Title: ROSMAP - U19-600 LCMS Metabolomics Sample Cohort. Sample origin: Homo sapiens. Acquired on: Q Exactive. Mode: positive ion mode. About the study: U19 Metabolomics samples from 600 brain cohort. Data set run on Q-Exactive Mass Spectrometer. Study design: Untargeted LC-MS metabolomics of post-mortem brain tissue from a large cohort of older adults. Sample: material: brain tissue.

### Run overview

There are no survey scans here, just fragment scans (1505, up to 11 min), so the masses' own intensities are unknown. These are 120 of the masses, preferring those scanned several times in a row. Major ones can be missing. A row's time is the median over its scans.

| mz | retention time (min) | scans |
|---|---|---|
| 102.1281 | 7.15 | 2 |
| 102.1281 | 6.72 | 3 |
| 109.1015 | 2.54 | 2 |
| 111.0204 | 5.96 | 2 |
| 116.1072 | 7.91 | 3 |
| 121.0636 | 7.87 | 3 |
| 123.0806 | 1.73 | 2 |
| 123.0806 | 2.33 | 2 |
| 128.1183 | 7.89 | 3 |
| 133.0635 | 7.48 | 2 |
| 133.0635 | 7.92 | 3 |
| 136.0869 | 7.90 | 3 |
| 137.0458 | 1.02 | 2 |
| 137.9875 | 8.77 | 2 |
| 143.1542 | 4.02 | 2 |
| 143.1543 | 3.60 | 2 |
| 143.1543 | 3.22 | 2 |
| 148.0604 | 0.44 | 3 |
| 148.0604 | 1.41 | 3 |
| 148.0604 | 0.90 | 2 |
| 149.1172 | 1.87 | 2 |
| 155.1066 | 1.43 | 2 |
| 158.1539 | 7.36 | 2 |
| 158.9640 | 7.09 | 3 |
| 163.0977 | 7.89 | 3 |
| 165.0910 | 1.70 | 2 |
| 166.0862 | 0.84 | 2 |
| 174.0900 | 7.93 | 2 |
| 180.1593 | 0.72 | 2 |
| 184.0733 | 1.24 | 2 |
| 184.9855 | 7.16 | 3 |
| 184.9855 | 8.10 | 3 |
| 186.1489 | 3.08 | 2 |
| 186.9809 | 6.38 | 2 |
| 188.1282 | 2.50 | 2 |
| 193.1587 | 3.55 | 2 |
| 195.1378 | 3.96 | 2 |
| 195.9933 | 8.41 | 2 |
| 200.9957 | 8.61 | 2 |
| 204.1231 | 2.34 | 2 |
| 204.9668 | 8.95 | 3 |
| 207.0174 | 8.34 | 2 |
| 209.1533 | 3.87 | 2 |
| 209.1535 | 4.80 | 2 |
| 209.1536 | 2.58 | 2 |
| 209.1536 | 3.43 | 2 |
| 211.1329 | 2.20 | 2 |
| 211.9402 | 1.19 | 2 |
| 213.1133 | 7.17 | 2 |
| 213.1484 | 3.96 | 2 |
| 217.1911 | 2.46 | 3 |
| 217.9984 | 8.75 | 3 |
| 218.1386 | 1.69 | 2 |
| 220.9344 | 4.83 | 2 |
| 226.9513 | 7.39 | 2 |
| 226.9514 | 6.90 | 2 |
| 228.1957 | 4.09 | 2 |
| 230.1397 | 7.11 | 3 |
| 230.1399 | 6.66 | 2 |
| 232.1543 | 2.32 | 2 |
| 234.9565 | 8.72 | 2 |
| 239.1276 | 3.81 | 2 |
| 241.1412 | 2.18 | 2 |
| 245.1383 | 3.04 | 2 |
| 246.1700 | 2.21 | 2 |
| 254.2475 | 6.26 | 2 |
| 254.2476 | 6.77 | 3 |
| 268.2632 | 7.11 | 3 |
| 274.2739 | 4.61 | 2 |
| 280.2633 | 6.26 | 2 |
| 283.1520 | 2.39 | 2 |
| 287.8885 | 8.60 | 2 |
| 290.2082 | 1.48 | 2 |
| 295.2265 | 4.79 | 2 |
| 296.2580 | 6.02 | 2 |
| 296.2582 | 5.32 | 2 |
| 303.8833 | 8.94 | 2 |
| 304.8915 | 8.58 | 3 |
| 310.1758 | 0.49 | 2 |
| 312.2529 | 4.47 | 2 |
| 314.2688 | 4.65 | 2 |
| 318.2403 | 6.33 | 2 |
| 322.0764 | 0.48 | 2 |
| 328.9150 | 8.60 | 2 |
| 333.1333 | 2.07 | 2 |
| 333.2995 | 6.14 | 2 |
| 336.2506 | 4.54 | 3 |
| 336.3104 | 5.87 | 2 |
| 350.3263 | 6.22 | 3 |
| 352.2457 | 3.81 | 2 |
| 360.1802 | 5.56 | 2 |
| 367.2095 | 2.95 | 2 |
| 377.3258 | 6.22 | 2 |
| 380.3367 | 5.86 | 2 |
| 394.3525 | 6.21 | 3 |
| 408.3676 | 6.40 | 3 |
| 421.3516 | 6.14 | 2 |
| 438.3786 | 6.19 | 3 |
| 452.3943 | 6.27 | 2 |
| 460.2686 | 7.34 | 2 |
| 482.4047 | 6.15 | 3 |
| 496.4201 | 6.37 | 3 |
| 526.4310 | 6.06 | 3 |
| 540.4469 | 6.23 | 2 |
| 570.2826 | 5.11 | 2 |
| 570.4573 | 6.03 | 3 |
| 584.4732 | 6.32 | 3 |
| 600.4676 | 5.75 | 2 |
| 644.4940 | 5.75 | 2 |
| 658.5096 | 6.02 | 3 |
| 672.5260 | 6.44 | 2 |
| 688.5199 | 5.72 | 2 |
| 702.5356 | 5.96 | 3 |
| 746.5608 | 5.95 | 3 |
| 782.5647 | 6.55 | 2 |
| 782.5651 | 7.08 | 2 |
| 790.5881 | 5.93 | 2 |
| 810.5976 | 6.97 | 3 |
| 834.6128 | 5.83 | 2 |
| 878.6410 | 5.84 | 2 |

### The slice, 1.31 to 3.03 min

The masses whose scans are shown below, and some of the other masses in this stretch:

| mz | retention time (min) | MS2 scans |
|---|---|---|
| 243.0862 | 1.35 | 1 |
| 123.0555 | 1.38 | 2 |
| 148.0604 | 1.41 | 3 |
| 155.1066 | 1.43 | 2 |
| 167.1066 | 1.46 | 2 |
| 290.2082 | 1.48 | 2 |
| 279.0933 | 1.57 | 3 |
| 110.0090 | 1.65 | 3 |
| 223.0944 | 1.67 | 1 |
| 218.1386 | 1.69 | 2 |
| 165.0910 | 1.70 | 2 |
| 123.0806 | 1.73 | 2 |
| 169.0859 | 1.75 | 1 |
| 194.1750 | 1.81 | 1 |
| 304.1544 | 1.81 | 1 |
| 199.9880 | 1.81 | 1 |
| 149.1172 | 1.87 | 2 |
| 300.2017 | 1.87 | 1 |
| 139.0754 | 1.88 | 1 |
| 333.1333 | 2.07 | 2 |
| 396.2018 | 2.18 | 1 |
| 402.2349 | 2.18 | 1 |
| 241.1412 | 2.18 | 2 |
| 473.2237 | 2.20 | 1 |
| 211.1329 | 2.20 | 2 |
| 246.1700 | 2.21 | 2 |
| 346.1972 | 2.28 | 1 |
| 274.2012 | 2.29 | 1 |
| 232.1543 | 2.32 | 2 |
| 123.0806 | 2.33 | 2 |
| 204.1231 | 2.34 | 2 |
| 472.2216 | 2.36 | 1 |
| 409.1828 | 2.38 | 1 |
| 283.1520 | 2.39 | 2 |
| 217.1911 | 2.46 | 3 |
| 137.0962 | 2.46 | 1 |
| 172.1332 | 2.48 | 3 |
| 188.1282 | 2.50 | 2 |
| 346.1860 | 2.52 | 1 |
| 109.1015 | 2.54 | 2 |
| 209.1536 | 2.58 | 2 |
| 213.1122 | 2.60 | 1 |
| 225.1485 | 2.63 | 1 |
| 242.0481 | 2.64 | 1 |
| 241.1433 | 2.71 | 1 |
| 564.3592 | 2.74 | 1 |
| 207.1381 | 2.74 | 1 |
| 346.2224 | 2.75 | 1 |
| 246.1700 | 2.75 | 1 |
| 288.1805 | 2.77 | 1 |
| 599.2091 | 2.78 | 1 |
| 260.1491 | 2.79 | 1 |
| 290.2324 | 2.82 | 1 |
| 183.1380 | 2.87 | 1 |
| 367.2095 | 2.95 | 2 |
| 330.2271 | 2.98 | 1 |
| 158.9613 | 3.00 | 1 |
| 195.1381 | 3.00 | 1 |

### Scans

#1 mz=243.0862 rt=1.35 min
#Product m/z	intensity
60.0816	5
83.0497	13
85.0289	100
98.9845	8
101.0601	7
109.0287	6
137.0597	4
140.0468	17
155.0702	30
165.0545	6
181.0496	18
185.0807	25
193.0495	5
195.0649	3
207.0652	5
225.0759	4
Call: [M+H]+ of C11H14O6; a weak lead is 2,3-dihydroxy-1-(4-hydroxy-3,5-dimethoxyphenyl)propan-1-one, COc1cc(C(=O)C(O)CO)cc(OC)c1O or something close to it. Confidence 0.51. Likely class: Organooxygen compounds.
Peaks: 225.0759 C11H13O5+; 207.0652 C11H11O4+; 193.0495 C10H9O4+; 185.0807 C9H13O4+; 181.0496 C9H9O4+; 165.0545 C9H9O3+; 155.0702 C8H11O3+; 140.0468 C7H8O3+•; 137.0597 C8H9O2+; 109.0287 C6H5O2+; 101.0601 C5H9O2+; 85.0289 C4H5O2+; 83.0497 C5H7O+
Chance of each structure for C11H14O6 [M+H]+: 2,3-dihydroxy-1-(4-hydroxy-3,5-dimethoxyphenyl)propan-1-one, COc1cc(C(=O)C(O)CO)cc(OC)c1O: 0.44; not listed: 0.56

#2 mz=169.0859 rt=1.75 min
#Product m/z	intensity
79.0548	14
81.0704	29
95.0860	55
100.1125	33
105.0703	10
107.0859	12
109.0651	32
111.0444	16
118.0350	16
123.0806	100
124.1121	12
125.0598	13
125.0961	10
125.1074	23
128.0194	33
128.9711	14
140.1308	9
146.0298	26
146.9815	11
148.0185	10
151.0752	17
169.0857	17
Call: Ion C9H13O3+, likely [M+H]+ of C9H12O3; structure open. Confidence 0.88.
Peaks: 169.0857 C9H13O3+ precursor; 151.0752 C9H11O2+; 125.0961 C8H13O+; 125.0598 C7H9O2+; 123.0806 C8H11O+; 111.0444 C6H7O2+; 109.0651 C7H9O+; 107.0859 C8H11+; 105.0703 C8H9+; 95.0860 C7H11+; 81.0704 C6H9+; 79.0548 C6H7+

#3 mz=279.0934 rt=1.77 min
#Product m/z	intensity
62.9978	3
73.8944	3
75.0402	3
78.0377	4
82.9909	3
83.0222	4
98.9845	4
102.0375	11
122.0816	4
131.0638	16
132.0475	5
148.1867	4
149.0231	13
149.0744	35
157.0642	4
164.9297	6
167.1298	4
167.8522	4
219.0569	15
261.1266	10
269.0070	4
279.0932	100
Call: The ion is C18H16OP+. A better scan would help confirm this.

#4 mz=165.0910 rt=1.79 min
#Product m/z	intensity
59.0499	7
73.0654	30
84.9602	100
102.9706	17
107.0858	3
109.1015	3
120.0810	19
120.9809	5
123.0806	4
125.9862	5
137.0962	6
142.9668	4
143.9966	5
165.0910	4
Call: Small ions: 137.0962 C9H13O+, 120.0810 C8H10N+. Often a marker: 120.0810 (phenylalanine immonium); isomers are possible.

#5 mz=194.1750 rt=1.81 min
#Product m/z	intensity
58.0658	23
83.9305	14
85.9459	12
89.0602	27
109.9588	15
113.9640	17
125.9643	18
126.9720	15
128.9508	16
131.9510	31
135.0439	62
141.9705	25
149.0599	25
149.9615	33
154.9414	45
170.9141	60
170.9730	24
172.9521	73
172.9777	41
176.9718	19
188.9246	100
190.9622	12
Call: Likely inorganic or metal-containing ion. Confidence 0.80.

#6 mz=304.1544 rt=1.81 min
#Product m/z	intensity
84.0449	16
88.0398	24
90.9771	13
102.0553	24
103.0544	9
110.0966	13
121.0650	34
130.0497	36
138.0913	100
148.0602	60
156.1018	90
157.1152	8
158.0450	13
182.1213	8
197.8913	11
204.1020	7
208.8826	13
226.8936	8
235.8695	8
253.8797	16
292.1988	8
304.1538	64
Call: Ion C17H22NO4+, likely [M+H]+ of C17H21NO4; structure open. Confidence 0.83.
Peaks: 304.1538 C17H22NO4+ precursor; 204.1020 C12H14NO2+; 158.0450 C6H8NO4+; 156.1018 C8H14NO2+; 148.0602 C5H10NO4+; 138.0913 C8H12NO+; 130.0497 C5H8NO3+; 121.0650 C8H9O+; 110.0966 C7H12N+; 103.0544 C8H7+; 102.0553 C4H8NO2+; 88.0398 C3H6NO2+; 84.0449 C4H6NO+
Chance of each structure for C17H21NO4 [M+H]+: CN1C2CC(OC(=O)C(O)Cc3ccccc3)CC1C1OC12: 0.11; CN1C2CC3OC3C1CC2OC(=O)C(CO)c1ccccc1: 0.05; not listed: 0.84

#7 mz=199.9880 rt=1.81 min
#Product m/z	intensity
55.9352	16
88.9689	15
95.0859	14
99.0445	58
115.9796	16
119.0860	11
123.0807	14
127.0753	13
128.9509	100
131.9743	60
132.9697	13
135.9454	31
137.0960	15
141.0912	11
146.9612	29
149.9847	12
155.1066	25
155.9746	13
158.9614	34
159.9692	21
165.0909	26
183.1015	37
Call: Probably not a sample metabolite as such: iron adduct ion, FeC5H8N2O3+. Confidence 0.96.

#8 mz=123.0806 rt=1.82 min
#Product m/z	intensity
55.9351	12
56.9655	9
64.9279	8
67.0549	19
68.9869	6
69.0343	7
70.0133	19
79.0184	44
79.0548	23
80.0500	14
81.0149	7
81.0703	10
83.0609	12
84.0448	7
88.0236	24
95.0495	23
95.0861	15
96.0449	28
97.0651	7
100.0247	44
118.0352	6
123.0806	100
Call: Ion C8H11O+, likely [M+H]+ of C8H10O; structure open.

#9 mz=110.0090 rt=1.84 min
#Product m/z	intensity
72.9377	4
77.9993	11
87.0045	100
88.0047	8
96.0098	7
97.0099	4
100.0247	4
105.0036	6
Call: Probably not a sample metabolite as such: magnesium adduct ion, MgC3H4NO2+. Confidence 0.94.

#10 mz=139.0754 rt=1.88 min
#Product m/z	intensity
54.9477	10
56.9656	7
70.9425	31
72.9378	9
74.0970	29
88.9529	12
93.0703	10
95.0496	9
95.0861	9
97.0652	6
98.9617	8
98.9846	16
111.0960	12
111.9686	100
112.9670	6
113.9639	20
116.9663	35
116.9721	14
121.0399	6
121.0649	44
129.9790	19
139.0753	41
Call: Best ion formula, uncertain: C8H11O2+. A better scan would help confirm this. Much of the strong signal is not assigned to this ion.

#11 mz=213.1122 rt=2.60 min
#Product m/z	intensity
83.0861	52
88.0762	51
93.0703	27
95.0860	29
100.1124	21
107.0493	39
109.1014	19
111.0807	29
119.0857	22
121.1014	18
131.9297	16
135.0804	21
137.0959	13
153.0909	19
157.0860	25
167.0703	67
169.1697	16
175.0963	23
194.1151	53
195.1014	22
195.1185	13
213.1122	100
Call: The ion is C11H17O4+. Confidence 0.98.
Peaks: 213.1122 C11H17O4+ precursor; 195.1014 C11H15O3+; 175.0963 C8H15O4+; 167.0703 C9H11O3+; 157.0860 C8H13O3+; 153.0909 C9H13O2+; 137.0959 C9H13O+; 135.0804 C9H11O+; 121.1014 C9H13+; 119.0857 C9H11+; 111.0807 C7H11O+; 109.1014 C8H13+; 107.0493 C7H7O+; 95.0860 C7H11+; 93.0703 C7H9+; 83.0861 C6H11+
Chance of each structure for C11H16O4 [M+H]+: 8-oxo-8-prop-2-ynoxyoctanoic acid, C#CCOC(=O)CCCCCCC(=O)O: 0.35; not listed: 0.65

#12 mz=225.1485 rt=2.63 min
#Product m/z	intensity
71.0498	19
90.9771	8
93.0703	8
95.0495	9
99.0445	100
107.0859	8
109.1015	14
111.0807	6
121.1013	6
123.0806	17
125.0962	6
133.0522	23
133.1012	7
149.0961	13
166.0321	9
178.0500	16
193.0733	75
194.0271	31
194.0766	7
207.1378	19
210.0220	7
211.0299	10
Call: Ion C13H21O3+, likely [M+H]+ of C13H20O3; structure open. Confidence 0.94.
Peaks: 207.1378 C13H19O2+; 149.0961 C10H13O+; 133.1012 C10H13+; 125.0962 C8H13O+; 123.0806 C8H11O+; 121.1013 C9H13+; 111.0807 C7H11O+; 109.1015 C8H13+; 107.0859 C8H11+; 99.0445 C5H7O2+; 95.0495 C6H7O+; 93.0703 C7H9+; 71.0498 C4H7O+

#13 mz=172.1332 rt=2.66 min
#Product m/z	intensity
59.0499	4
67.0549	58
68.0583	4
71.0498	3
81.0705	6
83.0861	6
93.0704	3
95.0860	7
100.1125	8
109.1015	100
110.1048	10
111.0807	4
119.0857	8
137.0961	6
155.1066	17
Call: Ion C9H18NO2+, likely [M+NH4]+ of C9H14O2; structure open. Confidence 0.95.
Peaks: 155.1066 C9H15O2+; 137.0961 C9H13O+; 119.0857 C9H11+; 111.0807 C7H11O+; 109.1015 C8H13+; 95.0860 C7H11+; 83.0861 C6H11+; 81.0705 C6H9+; 67.0549 C5H7+; 59.0499 C3H7O+

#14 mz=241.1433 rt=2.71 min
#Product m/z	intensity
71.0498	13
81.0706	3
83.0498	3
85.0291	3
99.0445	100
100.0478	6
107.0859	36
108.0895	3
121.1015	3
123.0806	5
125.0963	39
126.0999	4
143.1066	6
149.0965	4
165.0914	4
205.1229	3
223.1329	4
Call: The ion is C13H21O4+. Confidence 0.99.
Peaks: 165.0914 C10H13O2+; 143.1066 C8H15O2+; 125.0963 C8H13O+; 123.0806 C8H11O+; 107.0859 C8H11+; 99.0445 C5H7O2+; 71.0498 C4H7O+

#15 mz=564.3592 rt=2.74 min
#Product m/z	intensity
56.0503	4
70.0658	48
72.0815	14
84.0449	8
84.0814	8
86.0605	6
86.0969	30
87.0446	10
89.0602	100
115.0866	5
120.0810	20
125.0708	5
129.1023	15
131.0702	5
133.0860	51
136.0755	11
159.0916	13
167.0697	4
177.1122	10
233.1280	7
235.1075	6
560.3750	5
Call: The ion is C24H54NO13+. Confidence 0.99. Likely class: Organooxygen compounds.
Peaks: 177.1122 C8H17O4+; 167.0697 C9H11O3+; 133.0860 C6H13O3+; 131.0702 C6H11O3+; 89.0602 C4H9O2+; 87.0446 C4H7O2+

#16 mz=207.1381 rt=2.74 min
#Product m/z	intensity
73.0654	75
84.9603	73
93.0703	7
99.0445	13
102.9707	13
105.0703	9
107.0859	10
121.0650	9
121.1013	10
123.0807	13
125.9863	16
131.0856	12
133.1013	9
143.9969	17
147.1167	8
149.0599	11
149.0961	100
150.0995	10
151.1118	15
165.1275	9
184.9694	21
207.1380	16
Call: The ion is C13H19O2+. Possibly formed in the source. Confidence 0.99.
Peaks: 207.1380 C13H19O2+ precursor; 165.1275 C11H17O+; 151.1118 C10H15O+; 149.0961 C10H13O+; 149.0599 C9H9O2+; 147.1167 C11H15+; 133.1013 C10H13+; 131.0856 C10H11+; 123.0807 C8H11O+; 121.1013 C9H13+; 121.0650 C8H9O+; 107.0859 C8H11+; 105.0703 C8H9+; 99.0445 C5H7O2+; 93.0703 C7H9+; 73.0654 C4H9O+

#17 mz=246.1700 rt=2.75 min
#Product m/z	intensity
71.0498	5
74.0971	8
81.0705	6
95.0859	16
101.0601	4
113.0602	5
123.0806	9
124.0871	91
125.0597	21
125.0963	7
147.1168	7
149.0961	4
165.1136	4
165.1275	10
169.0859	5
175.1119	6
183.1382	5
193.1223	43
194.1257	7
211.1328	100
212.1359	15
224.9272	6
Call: Ion C12H24NO4+, likely [M+NH4]+ of C12H20O4; structure open. Confidence 0.99.
Peaks: 211.1328 C12H19O3+; 193.1223 C12H17O2+; 183.1382 C11H19O2+; 175.1119 C12H15O+; 169.0859 C9H13O3+; 165.1275 C11H17O+; 147.1168 C11H15+; 125.0963 C8H13O+; 125.0597 C7H9O2+; 123.0806 C8H11O+; 113.0602 C6H9O2+; 95.0859 C7H11+; 81.0705 C6H9+; 71.0498 C4H7O+

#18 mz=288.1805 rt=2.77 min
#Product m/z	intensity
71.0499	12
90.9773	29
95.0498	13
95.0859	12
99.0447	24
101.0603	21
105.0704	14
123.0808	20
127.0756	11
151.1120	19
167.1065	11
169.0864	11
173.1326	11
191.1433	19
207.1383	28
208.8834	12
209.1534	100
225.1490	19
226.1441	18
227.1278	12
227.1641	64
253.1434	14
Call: The ion is C14H26NO5+. Confidence 0.97.
Peaks: 253.1434 C14H21O4+; 227.1641 C13H23O3+; 227.1278 C12H19O4+; 226.1441 C12H20NO3+; 225.1490 C13H21O3+; 209.1534 C13H21O2+; 207.1383 C13H19O2+; 191.1433 C13H19O+; 173.1326 C13H17+; 169.0864 C9H13O3+; 167.1065 C10H15O2+; 151.1120 C10H15O+; 127.0756 C7H11O2+; 123.0808 C8H11O+; 105.0704 C8H9+; 101.0603 C5H9O2+; 99.0447 C5H7O2+; 95.0859 C7H11+; 95.0498 C6H7O+; 71.0499 C4H7O+

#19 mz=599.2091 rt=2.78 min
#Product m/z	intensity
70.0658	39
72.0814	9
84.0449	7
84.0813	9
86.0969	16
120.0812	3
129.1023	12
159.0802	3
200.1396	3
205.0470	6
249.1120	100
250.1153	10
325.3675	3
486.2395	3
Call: Small ions: 129.1023 C6H13N2O+, 86.0969 C5H12N+, 84.0813 C5H10N+, 84.0449 C4H6NO+, 72.0814 C4H10N+. Often a marker: 86.0969 (leucine or isoleucine immonium); isomers are possible.

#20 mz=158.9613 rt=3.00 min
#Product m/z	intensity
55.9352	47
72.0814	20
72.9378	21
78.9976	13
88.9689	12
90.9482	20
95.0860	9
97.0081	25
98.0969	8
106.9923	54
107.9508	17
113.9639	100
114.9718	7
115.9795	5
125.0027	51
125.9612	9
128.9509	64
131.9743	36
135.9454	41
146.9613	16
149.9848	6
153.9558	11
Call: Likely salt cluster ion. Confidence 0.80.

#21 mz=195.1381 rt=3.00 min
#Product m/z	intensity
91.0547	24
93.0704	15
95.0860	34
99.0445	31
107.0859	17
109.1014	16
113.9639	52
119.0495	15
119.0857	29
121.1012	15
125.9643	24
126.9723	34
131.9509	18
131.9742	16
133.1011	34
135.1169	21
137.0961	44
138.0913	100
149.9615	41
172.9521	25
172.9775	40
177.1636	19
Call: Ion C12H19O2+, likely [M+H]+ of C12H18O2; structure open. Much of the strong signal is not assigned to this ion.

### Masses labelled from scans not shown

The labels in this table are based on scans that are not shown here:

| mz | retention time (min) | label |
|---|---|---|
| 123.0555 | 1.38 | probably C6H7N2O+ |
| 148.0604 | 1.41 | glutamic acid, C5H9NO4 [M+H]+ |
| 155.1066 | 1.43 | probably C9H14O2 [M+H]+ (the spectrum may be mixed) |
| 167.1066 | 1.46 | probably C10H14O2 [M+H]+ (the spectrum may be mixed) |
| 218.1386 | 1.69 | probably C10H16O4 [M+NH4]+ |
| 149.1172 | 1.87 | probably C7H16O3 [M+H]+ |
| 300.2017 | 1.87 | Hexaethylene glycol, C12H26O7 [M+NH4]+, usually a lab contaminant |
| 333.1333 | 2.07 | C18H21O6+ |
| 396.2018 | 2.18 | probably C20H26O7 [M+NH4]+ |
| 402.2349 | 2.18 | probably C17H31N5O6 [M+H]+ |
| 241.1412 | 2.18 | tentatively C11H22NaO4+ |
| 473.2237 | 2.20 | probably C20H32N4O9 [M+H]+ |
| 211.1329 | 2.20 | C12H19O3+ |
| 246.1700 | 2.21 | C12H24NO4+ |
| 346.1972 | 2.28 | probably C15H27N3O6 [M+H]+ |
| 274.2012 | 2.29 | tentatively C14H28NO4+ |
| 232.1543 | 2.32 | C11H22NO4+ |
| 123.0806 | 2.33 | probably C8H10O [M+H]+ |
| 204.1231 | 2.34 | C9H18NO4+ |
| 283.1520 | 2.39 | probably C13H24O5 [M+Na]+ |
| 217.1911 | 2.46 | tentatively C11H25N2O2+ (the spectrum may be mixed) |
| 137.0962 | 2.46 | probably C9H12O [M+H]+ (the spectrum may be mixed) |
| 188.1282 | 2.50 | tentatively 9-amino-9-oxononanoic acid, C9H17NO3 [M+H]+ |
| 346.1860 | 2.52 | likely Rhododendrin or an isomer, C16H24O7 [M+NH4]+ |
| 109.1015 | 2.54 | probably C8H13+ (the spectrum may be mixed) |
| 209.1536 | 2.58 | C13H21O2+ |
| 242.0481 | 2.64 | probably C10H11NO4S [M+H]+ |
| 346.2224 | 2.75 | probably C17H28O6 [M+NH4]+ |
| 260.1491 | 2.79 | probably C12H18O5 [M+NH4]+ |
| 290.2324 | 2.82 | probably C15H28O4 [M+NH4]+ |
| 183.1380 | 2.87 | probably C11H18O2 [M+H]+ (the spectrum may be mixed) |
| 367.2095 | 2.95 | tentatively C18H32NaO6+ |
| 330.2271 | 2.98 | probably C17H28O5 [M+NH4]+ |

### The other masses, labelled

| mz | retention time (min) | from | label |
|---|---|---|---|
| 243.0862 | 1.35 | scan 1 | tentatively 2,3-dihydroxy-1-(4-hydroxy-3,5-dimethoxyphenyl)propan-1-one or an isomer, C11H14O6 [M+H]+ |
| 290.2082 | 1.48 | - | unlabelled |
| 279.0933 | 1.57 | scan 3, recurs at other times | probably C18H16OP+ (perhaps background, or a peak's tail) |
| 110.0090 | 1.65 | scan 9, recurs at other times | probably a magnesium adduct ion (perhaps background, or a peak's tail) |
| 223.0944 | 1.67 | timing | probably [M+Na]+ of the molecule that gives 218.1386 (C10H16O4) |
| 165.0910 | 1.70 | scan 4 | unlabelled |
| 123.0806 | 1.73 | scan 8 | probably C8H10O [M+H]+ |
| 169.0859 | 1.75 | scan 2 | probably C9H12O3 [M+H]+ |
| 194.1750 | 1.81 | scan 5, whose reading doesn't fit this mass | unlabelled |
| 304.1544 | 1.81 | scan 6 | probably C17H21NO4 [M+H]+ |
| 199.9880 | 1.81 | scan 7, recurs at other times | probably an iron adduct ion (perhaps background, or a peak's tail) |
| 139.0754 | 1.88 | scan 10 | tentatively C8H11O2+ (the spectrum may be mixed) |
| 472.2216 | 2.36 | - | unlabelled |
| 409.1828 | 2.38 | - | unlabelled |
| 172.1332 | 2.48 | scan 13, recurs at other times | probably C9H14O2 [M+NH4]+ (perhaps background, or a peak's tail) |
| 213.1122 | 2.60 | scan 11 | C11H17O4+ |
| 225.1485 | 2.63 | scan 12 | probably C13H20O3 [M+H]+ |
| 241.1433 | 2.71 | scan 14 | C13H21O4+ |
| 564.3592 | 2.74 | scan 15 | C24H54NO13+ |
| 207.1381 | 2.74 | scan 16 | C13H19O2+ |
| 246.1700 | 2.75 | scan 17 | probably C12H20O4 [M+NH4]+ |
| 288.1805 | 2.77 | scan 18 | C14H26NO5+ |
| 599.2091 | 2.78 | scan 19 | unlabelled |
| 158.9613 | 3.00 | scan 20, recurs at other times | probably a salt cluster ion (perhaps background, or a peak's tail) |
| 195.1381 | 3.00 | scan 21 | probably C12H18O2 [M+H]+ (the spectrum may be mixed) |

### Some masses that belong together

- At 1.69 min, 2 masses probably come from one molecule, C10H16O4: 218.1386 [M+NH4]+ and 223.0944 [M+Na]+.